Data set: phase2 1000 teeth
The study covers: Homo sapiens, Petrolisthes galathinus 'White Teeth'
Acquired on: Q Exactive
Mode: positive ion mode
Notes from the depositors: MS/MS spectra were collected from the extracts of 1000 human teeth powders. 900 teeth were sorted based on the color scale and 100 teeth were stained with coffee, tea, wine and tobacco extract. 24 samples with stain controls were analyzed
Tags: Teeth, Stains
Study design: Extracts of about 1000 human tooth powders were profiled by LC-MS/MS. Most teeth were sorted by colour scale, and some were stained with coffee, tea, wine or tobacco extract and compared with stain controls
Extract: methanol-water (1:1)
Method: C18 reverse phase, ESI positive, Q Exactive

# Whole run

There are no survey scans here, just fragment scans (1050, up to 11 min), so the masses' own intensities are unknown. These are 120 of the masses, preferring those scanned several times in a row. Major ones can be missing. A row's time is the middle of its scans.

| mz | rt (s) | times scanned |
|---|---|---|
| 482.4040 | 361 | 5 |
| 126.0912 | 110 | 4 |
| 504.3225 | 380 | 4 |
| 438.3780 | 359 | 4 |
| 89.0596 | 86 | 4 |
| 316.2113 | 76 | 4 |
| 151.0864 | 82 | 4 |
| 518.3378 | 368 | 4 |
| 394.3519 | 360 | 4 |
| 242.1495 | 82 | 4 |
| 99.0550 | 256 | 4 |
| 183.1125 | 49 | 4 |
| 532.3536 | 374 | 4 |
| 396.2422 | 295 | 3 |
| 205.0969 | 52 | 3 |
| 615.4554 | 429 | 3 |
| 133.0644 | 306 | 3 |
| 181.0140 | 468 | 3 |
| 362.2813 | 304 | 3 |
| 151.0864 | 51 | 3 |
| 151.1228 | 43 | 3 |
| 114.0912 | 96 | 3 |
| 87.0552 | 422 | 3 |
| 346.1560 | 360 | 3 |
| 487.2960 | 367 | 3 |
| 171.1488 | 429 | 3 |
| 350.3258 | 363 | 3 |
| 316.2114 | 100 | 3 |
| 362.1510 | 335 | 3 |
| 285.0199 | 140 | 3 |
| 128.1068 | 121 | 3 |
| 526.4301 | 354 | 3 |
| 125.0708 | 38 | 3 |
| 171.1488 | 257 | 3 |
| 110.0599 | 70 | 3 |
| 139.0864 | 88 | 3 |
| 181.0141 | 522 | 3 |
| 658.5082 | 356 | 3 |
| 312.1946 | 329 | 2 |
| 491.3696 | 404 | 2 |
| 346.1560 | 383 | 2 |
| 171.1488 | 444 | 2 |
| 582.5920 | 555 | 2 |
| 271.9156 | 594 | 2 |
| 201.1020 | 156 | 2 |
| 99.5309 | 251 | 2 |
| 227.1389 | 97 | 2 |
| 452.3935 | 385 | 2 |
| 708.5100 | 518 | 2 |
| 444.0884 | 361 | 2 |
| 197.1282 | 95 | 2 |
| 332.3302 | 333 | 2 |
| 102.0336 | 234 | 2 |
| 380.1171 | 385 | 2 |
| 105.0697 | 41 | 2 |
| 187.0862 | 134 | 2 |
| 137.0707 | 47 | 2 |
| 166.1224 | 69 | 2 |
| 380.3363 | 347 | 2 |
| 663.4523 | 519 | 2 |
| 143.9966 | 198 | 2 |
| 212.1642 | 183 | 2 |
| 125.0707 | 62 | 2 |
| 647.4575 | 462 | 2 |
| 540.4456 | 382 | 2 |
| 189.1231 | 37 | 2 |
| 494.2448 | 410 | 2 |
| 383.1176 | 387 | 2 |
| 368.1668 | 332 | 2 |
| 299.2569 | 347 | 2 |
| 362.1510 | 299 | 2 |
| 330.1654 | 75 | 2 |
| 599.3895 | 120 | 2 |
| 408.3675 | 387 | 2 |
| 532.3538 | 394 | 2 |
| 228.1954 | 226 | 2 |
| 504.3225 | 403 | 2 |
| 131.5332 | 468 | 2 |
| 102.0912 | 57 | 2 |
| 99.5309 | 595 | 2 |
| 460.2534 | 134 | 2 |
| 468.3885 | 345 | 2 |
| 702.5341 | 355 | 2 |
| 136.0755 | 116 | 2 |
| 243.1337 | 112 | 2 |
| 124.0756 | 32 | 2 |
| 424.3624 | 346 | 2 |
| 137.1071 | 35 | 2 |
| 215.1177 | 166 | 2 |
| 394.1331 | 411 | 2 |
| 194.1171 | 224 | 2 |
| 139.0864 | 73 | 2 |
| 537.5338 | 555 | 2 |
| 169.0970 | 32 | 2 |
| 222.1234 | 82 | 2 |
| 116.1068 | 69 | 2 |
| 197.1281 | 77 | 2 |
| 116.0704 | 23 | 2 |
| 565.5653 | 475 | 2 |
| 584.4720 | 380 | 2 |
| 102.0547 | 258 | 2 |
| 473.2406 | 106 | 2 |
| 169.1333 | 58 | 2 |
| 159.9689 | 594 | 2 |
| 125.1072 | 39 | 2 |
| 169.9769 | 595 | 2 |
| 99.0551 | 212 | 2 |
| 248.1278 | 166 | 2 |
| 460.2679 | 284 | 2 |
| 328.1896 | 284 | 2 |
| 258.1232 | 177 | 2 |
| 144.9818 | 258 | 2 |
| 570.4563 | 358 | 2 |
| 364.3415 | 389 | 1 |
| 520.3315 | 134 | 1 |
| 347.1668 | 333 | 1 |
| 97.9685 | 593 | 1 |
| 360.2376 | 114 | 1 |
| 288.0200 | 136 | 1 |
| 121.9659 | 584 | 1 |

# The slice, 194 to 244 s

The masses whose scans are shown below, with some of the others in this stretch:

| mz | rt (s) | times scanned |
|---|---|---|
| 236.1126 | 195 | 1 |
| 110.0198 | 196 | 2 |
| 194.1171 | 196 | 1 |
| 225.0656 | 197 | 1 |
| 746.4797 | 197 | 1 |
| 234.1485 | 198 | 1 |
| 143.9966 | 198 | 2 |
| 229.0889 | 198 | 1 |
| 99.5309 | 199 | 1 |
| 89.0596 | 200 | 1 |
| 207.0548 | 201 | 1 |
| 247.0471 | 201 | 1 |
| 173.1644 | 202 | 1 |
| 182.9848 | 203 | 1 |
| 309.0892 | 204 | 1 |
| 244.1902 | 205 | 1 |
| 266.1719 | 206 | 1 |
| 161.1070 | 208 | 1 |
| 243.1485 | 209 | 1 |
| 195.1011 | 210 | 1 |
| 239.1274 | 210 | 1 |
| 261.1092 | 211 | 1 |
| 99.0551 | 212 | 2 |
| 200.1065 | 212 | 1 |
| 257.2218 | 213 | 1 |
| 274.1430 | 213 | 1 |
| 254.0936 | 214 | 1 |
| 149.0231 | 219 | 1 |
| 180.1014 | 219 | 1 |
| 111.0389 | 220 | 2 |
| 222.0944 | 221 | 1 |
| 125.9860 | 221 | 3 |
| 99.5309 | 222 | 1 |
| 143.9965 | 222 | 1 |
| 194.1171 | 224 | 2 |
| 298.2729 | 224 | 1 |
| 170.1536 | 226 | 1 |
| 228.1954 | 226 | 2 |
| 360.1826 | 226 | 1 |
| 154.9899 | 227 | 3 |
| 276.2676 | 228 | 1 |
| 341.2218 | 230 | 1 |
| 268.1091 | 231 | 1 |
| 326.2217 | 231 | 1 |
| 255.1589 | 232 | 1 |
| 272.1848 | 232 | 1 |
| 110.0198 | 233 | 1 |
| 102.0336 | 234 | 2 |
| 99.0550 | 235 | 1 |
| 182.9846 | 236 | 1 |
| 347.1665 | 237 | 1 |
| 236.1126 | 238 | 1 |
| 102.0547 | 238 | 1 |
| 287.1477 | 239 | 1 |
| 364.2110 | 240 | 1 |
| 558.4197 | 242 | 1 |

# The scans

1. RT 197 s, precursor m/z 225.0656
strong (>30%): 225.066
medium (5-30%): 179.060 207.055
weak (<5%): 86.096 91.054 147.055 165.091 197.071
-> [M+H]+ of C13H8N2O2, probably phenazine-1-carboxylic acid, O=C(O)c1cccc2nc3ccccc3nc12. Confidence 0.89. Class: Diazanaphthalenes.
Candidates for C13H8N2O2 [M+H]+, with the chance of each: phenazine-1-carboxylic acid, O=C(O)c1cccc2nc3ccccc3nc12, p=0.89; other, p=0.11
Peaks: 179.060 C12H7N2+ loss of CH2O2; 197.071 C12H9N2O+ loss of CO; 207.055 C13H7N2O+ loss of H2O; 225.066 C13H9N2O2+ precursor

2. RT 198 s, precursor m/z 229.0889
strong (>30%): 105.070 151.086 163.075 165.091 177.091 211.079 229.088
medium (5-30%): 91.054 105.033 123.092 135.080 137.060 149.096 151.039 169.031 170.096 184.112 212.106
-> Ion formula probably C11H17O3S+. Confidence 0.80.
Peaks: 91.054 C7H7+ loss of C4H10O3S; 105.033 C7H5O+; 105.070 C8H9+ loss of C3H8O3S; 135.080 C9H11O+ loss of C2H6O2S; 137.060 C8H9O2+ loss of C3H8OS; 149.096 C10H13O+ loss of CH4O2S; 151.039 C8H7O3+; 163.075 C10H11O2+; 165.091 C10H13O2+ loss of CH4OS; 169.031 C8H9O2S+ loss of C3H8O; 177.091 C11H13O2+; 211.079 C11H15O2S+ loss of H2O; 229.088 C11H17O3S+ precursor

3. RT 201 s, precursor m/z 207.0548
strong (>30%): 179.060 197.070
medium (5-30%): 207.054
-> Elutes with scan 1, and together they fit one molecule, C13H8N2O2, as [M+H]+ there and [M+H-H2O]+ here. [M+H-H2O]+ of C13H8N2O2, probably phenazine-1-carboxylic acid, O=C(O)c1cccc2nc3ccccc3nc12. Confidence 0.80.
Candidates for C13H8N2O2 [M+H-H2O]+, with the chance of each: phenazine-1-carboxylic acid, O=C(O)c1cccc2nc3ccccc3nc12, p=0.80; other, p=0.20
Peaks: 179.060 C12H7N2+ loss of CO; 207.054 C13H7N2O+ precursor

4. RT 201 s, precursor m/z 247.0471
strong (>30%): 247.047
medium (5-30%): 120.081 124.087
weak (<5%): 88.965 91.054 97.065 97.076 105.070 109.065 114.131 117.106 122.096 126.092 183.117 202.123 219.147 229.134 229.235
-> Comes out with scan 1, and the two masses fit one molecule, C13H8N2O2, as [M+H]+ there and [M+Na]+ here. So this ion is probably C13H8N2NaO2+.

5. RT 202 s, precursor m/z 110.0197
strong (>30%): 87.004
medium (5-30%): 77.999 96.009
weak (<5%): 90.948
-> Likely inorganic or metal-containing ion. This scan alone may not settle the call. Confidence 0.90.

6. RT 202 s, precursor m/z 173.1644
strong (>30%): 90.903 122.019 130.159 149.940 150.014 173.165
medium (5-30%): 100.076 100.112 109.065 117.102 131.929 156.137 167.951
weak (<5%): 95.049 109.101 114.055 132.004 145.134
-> Composition C9H21N2O+; not identified further. Some main peaks are unassigned, so the spectrum may be mixed.

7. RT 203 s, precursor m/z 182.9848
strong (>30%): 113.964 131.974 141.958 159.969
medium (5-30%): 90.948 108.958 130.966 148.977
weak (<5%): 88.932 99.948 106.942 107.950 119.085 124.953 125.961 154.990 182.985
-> Reads as iron adduct ion (FeC5H7N2O2+). Confidence 0.91.

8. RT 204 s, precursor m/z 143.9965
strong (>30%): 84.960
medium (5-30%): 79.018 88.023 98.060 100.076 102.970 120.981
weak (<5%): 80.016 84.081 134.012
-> Reads as calcium adduct ion (CaC3H6NO3+). Confidence 0.58.

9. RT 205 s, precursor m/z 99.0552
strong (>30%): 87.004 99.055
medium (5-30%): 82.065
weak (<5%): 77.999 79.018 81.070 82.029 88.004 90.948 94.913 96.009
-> Ion formula probably C4H7N2O+.

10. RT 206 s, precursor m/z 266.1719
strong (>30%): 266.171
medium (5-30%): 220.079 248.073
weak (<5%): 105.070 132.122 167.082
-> Composition C13H25NNaO3+; not identified further. Another ion of the same compound would help confirm this.

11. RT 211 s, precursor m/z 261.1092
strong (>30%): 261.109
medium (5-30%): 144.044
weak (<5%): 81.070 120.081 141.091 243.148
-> Small ions: 120.081 C8H10N+, 81.070 C6H9+. Possible markers: 120.081 (phenylalanine immonium).

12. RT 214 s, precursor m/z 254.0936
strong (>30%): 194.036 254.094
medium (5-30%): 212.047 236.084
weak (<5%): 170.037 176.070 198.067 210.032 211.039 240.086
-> Ion C13H17ClNO2+, likely [M+H]+ of C13H16ClNO2; structure open. Confidence 0.73.
Peaks: 176.070 C10H10NO2+ loss of C3H7Cl; 194.036 C10H9ClNO+ loss of C3H8O; 212.047 C10H11ClNO2+ loss of C3H6; 236.084 C13H15ClNO+ loss of H2O; 254.094 C13H17ClNO2+ precursor

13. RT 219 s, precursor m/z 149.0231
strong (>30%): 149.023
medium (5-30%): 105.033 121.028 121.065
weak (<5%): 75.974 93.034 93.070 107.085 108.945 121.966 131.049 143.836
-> Composition C8H5O3+; not identified further. This scan alone may not settle the call. Confidence 0.97.
Peaks: 93.034 C6H5O+ loss of C2O2; 105.033 C7H5O+ loss of CO2; 121.028 C7H5O2+ loss of CO; 149.023 C8H5O3+ precursor

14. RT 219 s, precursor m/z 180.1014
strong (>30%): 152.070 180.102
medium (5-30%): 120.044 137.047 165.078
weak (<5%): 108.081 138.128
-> [M+H]+ of C10H13NO2; best candidate, uncertain: ethyl 4-(methylamino)benzoate, CCOC(=O)c1ccc(NC)cc1. Confidence 0.54. Class: Benzene and substituted derivatives.
Candidates for C10H13NO2 [M+H]+, with the chance of each: ethyl 4-(methylamino)benzoate, CCOC(=O)c1ccc(NC)cc1, p=0.54; other, p=0.46
Peaks: 120.044 C7H6NO+ loss of C3H8O; 137.047 C7H7NO2+•; 152.070 C8H10NO2+ loss of C2H4; 165.078 C9H11NO2+•; 180.102 C10H14NO2+ precursor

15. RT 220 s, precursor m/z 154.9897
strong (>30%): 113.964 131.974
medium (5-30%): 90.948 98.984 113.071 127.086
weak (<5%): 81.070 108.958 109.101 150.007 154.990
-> Likely inorganic or metal-containing ion. Confidence 0.80.

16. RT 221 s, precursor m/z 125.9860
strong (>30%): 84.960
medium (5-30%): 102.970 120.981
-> Reads as calcium adduct ion (CaC3H4NO2+). Confidence 0.65.

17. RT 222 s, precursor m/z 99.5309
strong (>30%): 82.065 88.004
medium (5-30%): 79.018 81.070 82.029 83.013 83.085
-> Not annotated.

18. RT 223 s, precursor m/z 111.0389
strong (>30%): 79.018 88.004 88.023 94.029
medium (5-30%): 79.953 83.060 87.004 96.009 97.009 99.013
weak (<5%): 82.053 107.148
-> Not annotated.

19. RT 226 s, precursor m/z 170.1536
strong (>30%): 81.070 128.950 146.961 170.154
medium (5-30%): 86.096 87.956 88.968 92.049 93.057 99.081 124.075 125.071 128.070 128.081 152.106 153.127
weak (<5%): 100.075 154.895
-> Composition C10H20NO+; not identified further. This scan alone may not settle the call.

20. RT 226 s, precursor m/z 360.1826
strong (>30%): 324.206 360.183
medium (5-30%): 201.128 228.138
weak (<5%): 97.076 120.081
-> Precursor loses HCl to 324.206. Formula candidates: C20H27ClN3O+, score 0.62. If right, neutral C20H26ClN3O, [M+H]+. Under C20H27ClN3O+: peaks explained: 324.206 C20H26N3O+, 228.138 C15H18NO+, 201.128 C14H17O+.

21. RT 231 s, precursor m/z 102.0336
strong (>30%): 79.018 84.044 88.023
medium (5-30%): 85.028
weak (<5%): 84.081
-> Ion formula probably C7H4N+. Another ion of the same compound would help confirm this. Some main peaks are unassigned, so the spectrum may be mixed.

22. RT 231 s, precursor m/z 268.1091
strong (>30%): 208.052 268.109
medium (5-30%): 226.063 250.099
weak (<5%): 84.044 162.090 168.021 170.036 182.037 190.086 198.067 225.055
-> Ion C14H19ClNO2+, likely [M+H]+ of C14H18ClNO2; structure open. Confidence 0.87.
Peaks: 190.086 C11H12NO2+ loss of C3H7Cl; 208.052 C11H11ClNO+ loss of C3H8O; 226.063 C11H13ClNO2+ loss of C3H6; 250.099 C14H17ClNO+ loss of H2O; 268.109 C14H19ClNO2+ precursor

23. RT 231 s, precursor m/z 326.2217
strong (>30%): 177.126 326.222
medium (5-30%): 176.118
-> Ion formula probably C20H28N3O+. Confidence 0.71.
Candidates for C20H27N3O [M+H]+, with the chance of each: 4-[4-[3-(3-methoxyphenyl)propyl]piperazin-1-yl]aniline, COc1cccc(CCCN2CCN(c3ccc(N)cc3)CC2)c1, p=0.10; 4-[4-[3-(4-methoxyphenyl)propyl]piperazin-1-yl]aniline, COc1ccc(CCCN2CCN(c3ccc(N)cc3)CC2)cc1, p=0.04; 4-[4-[3-(4-methylphenoxy)propyl]piperazin-1-yl]aniline, Cc1ccc(OCCCN2CCN(c3ccc(N)cc3)CC2)cc1, p=0.03; other, p=0.83
Peaks: 176.118 C10H14N3+ loss of C10H14O; 177.126 C10H15N3+•; 326.222 C20H28N3O+ precursor

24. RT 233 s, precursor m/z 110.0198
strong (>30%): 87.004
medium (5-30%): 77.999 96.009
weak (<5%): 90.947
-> Likely inorganic or metal-containing ion. This scan alone may not settle the call. Confidence 0.90.

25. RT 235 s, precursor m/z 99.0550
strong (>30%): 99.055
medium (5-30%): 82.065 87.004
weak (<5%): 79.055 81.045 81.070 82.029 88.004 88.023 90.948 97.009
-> Ion C4H7N2O+, likely [M+H]+ of C4H6N2O; structure open.

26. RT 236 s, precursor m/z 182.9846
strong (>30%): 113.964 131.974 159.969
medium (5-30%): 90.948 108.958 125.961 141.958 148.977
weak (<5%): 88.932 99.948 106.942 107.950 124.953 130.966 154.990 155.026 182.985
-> Reads as iron adduct ion (FeC5H7N2O2+). Confidence 0.91.

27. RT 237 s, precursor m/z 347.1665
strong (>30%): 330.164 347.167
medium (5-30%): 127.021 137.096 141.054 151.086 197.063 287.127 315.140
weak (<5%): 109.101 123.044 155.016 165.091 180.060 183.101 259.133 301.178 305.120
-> Precursor loses CH4O to 315.140. Small ions: 141.054 C7H9O3+, 137.096 C9H13O+, 123.044 C7H7O2+. Formula candidates: C20H27O3S+, score 0.16.

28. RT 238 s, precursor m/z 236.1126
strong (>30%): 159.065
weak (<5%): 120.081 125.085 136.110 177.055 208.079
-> [M+NH4]+ of C9H14O6, probably triacetin, CC(=O)OCC(COC(C)=O)OC(C)=O. Confidence 0.89.
Candidates for C9H14O6 [M+NH4]+, with the chance of each: triacetin, CC(=O)OCC(COC(C)=O)OC(C)=O, p=0.89; other, p=0.11
Peaks: 159.065 C7H11O4+ loss of C2H7NO2

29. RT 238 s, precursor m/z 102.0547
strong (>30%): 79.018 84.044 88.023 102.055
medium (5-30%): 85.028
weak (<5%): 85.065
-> Ion C4H8NO2+, likely [M+H]+ of C4H7NO2; structure open.

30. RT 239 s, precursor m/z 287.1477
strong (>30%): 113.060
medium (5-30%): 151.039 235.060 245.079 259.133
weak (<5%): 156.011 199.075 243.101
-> [M+H]+ of C14H22O6; best candidate, uncertain: C=C(C)C(=O)OCCOCCOCCOC(=O)C(=C)C. This scan alone may not settle the call. Confidence 0.62.
Candidates for C14H22O6 [M+H]+, with the chance of each: C=C(C)C(=O)OCCOCCOCCOC(=O)C(=C)C, p=0.62; other, p=0.38
Peaks: 113.060 C6H9O2+ loss of C8H14O4; 151.039 C8H7O3+; 199.075 C13H11O2+

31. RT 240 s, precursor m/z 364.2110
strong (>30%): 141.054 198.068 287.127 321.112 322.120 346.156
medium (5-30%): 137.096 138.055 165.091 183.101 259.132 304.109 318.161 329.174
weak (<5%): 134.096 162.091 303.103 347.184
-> Ion formula probably C20H30NO5+. Some main peaks are unassigned, so the spectrum may be mixed.

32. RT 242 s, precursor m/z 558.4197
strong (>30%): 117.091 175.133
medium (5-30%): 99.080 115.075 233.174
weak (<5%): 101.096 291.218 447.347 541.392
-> [M+NH4]+ of C27H56O10; best candidate, uncertain: PPG (9), CC(O)COC(C)COC(C)COC(C)COC(C)COC(C)COC(C)COC(C)COC(C)CO. Confidence 0.67.
Candidates for C27H56O10 [M+NH4]+, with the chance of each: PPG (9), CC(O)COC(C)COC(C)COC(C)COC(C)COC(C)COC(C)COC(C)COC(C)CO, p=0.67; other, p=0.33
Peaks: 99.080 C6H11O+; 115.075 C6H11O2+; 117.091 C6H13O2+; 175.133 C9H19O3+; 233.174 C12H25O4+

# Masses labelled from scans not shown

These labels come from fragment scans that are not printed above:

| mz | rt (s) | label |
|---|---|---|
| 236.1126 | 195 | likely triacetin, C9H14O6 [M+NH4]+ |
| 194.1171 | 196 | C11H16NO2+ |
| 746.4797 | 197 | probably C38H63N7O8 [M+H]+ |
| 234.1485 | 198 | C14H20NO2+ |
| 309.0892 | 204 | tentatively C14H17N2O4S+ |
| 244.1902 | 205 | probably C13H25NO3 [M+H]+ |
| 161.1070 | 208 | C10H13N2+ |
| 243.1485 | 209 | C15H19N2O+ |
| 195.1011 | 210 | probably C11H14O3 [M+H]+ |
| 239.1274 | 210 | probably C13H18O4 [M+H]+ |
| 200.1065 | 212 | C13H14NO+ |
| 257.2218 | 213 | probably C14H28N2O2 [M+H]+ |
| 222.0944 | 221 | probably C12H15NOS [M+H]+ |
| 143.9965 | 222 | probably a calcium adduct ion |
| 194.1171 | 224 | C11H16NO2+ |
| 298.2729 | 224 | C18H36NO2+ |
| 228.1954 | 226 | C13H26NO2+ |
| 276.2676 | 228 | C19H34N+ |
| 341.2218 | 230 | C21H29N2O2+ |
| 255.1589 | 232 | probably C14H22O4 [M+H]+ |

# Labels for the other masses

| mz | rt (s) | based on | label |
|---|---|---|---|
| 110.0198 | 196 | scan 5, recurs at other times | probably an inorganic or metal-containing ion (perhaps background, or a peak's tail) |
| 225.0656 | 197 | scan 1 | likely phenazine-1-carboxylic acid, C13H8N2O2 [M+H]+ |
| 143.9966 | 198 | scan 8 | probably a calcium adduct ion |
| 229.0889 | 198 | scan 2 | tentatively C11H17O3S+ |
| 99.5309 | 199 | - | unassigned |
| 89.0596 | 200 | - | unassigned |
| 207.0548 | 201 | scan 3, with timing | probably [M+H-H2O]+ of the molecule that gives 225.0656 (likely phenazine-1-carboxylic acid) |
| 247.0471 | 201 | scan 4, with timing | probably [M+Na]+ of the molecule that gives 225.0656 (likely phenazine-1-carboxylic acid) |
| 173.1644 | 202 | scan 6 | probably C9H21N2O+ (the spectrum may be mixed) |
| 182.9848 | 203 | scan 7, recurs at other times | probably an iron adduct ion (perhaps background, or a peak's tail) |
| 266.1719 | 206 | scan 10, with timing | probably [M+Na]+ of the molecule that gives 244.1902 (C13H25NO3) |
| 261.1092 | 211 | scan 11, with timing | probably [M+Na]+ of the molecule that gives 239.1274 (C13H18O4) |
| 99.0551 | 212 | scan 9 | tentatively C4H7N2O+ |
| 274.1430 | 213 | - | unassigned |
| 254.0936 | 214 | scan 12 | probably C13H16ClNO2 [M+H]+ |
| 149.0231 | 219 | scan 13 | probably C8H5O3+ |
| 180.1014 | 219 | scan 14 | tentatively ethyl 4-(methylamino)benzoate, C10H13NO2 [M+H]+ |
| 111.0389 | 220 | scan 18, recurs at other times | unassigned (perhaps background, or a peak's tail) |
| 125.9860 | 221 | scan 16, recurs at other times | probably a calcium adduct ion (perhaps background, or a peak's tail) |
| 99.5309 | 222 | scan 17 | unassigned |
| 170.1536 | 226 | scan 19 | probably C10H20NO+ |
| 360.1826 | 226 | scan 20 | unassigned |
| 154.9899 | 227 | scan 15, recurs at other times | probably an inorganic or metal-containing ion (perhaps background, or a peak's tail) |
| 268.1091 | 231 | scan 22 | probably C14H18ClNO2 [M+H]+ |
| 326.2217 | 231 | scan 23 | tentatively C20H28N3O+ |
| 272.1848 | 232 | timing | probably [M+NH4]+ of the molecule that gives 255.1589 (C14H22O4) |
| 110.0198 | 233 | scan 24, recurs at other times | probably an inorganic or metal-containing ion (perhaps background, or a peak's tail) |
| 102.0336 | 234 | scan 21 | tentatively C7H4N+ (the spectrum may be mixed) |
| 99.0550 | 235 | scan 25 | probably C4H6N2O [M+H]+ |
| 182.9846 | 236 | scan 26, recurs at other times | probably an iron adduct ion (perhaps background, or a peak's tail) |
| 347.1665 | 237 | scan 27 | unassigned |
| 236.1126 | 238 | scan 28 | likely triacetin, C9H14O6 [M+NH4]+ |
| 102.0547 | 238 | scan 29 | probably C4H7NO2 [M+H]+ |
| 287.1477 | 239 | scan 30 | tentatively C=C(C)C(=O)OCCOCCOCCOC(=O)C(=C)C, C14H22O6 [M+H]+, usually a lab contaminant |
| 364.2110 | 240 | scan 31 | tentatively C20H30NO5+ (the spectrum may be mixed) |
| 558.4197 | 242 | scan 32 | tentatively PPG (9), C27H56O10 [M+NH4]+, usually a lab contaminant |

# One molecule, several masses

- At 197 s, 3 masses probably come from one molecule, likely phenazine-1-carboxylic acid (C13H8N2O2): 225.0656 [M+H]+, 247.0471 [M+Na]+ and 207.0548 [M+H-H2O]+.
- At 205 s, 2 masses probably come from one molecule, C13H25NO3: 244.1902 [M+H]+ and 266.1719 [M+Na]+.
- At 210 s, 2 masses probably come from one molecule, C13H18O4: 239.1274 [M+H]+ and 261.1092 [M+Na]+.
- At 232 s, 2 masses probably come from one molecule, C14H22O4: 255.1589 [M+H]+ and 272.1848 [M+NH4]+.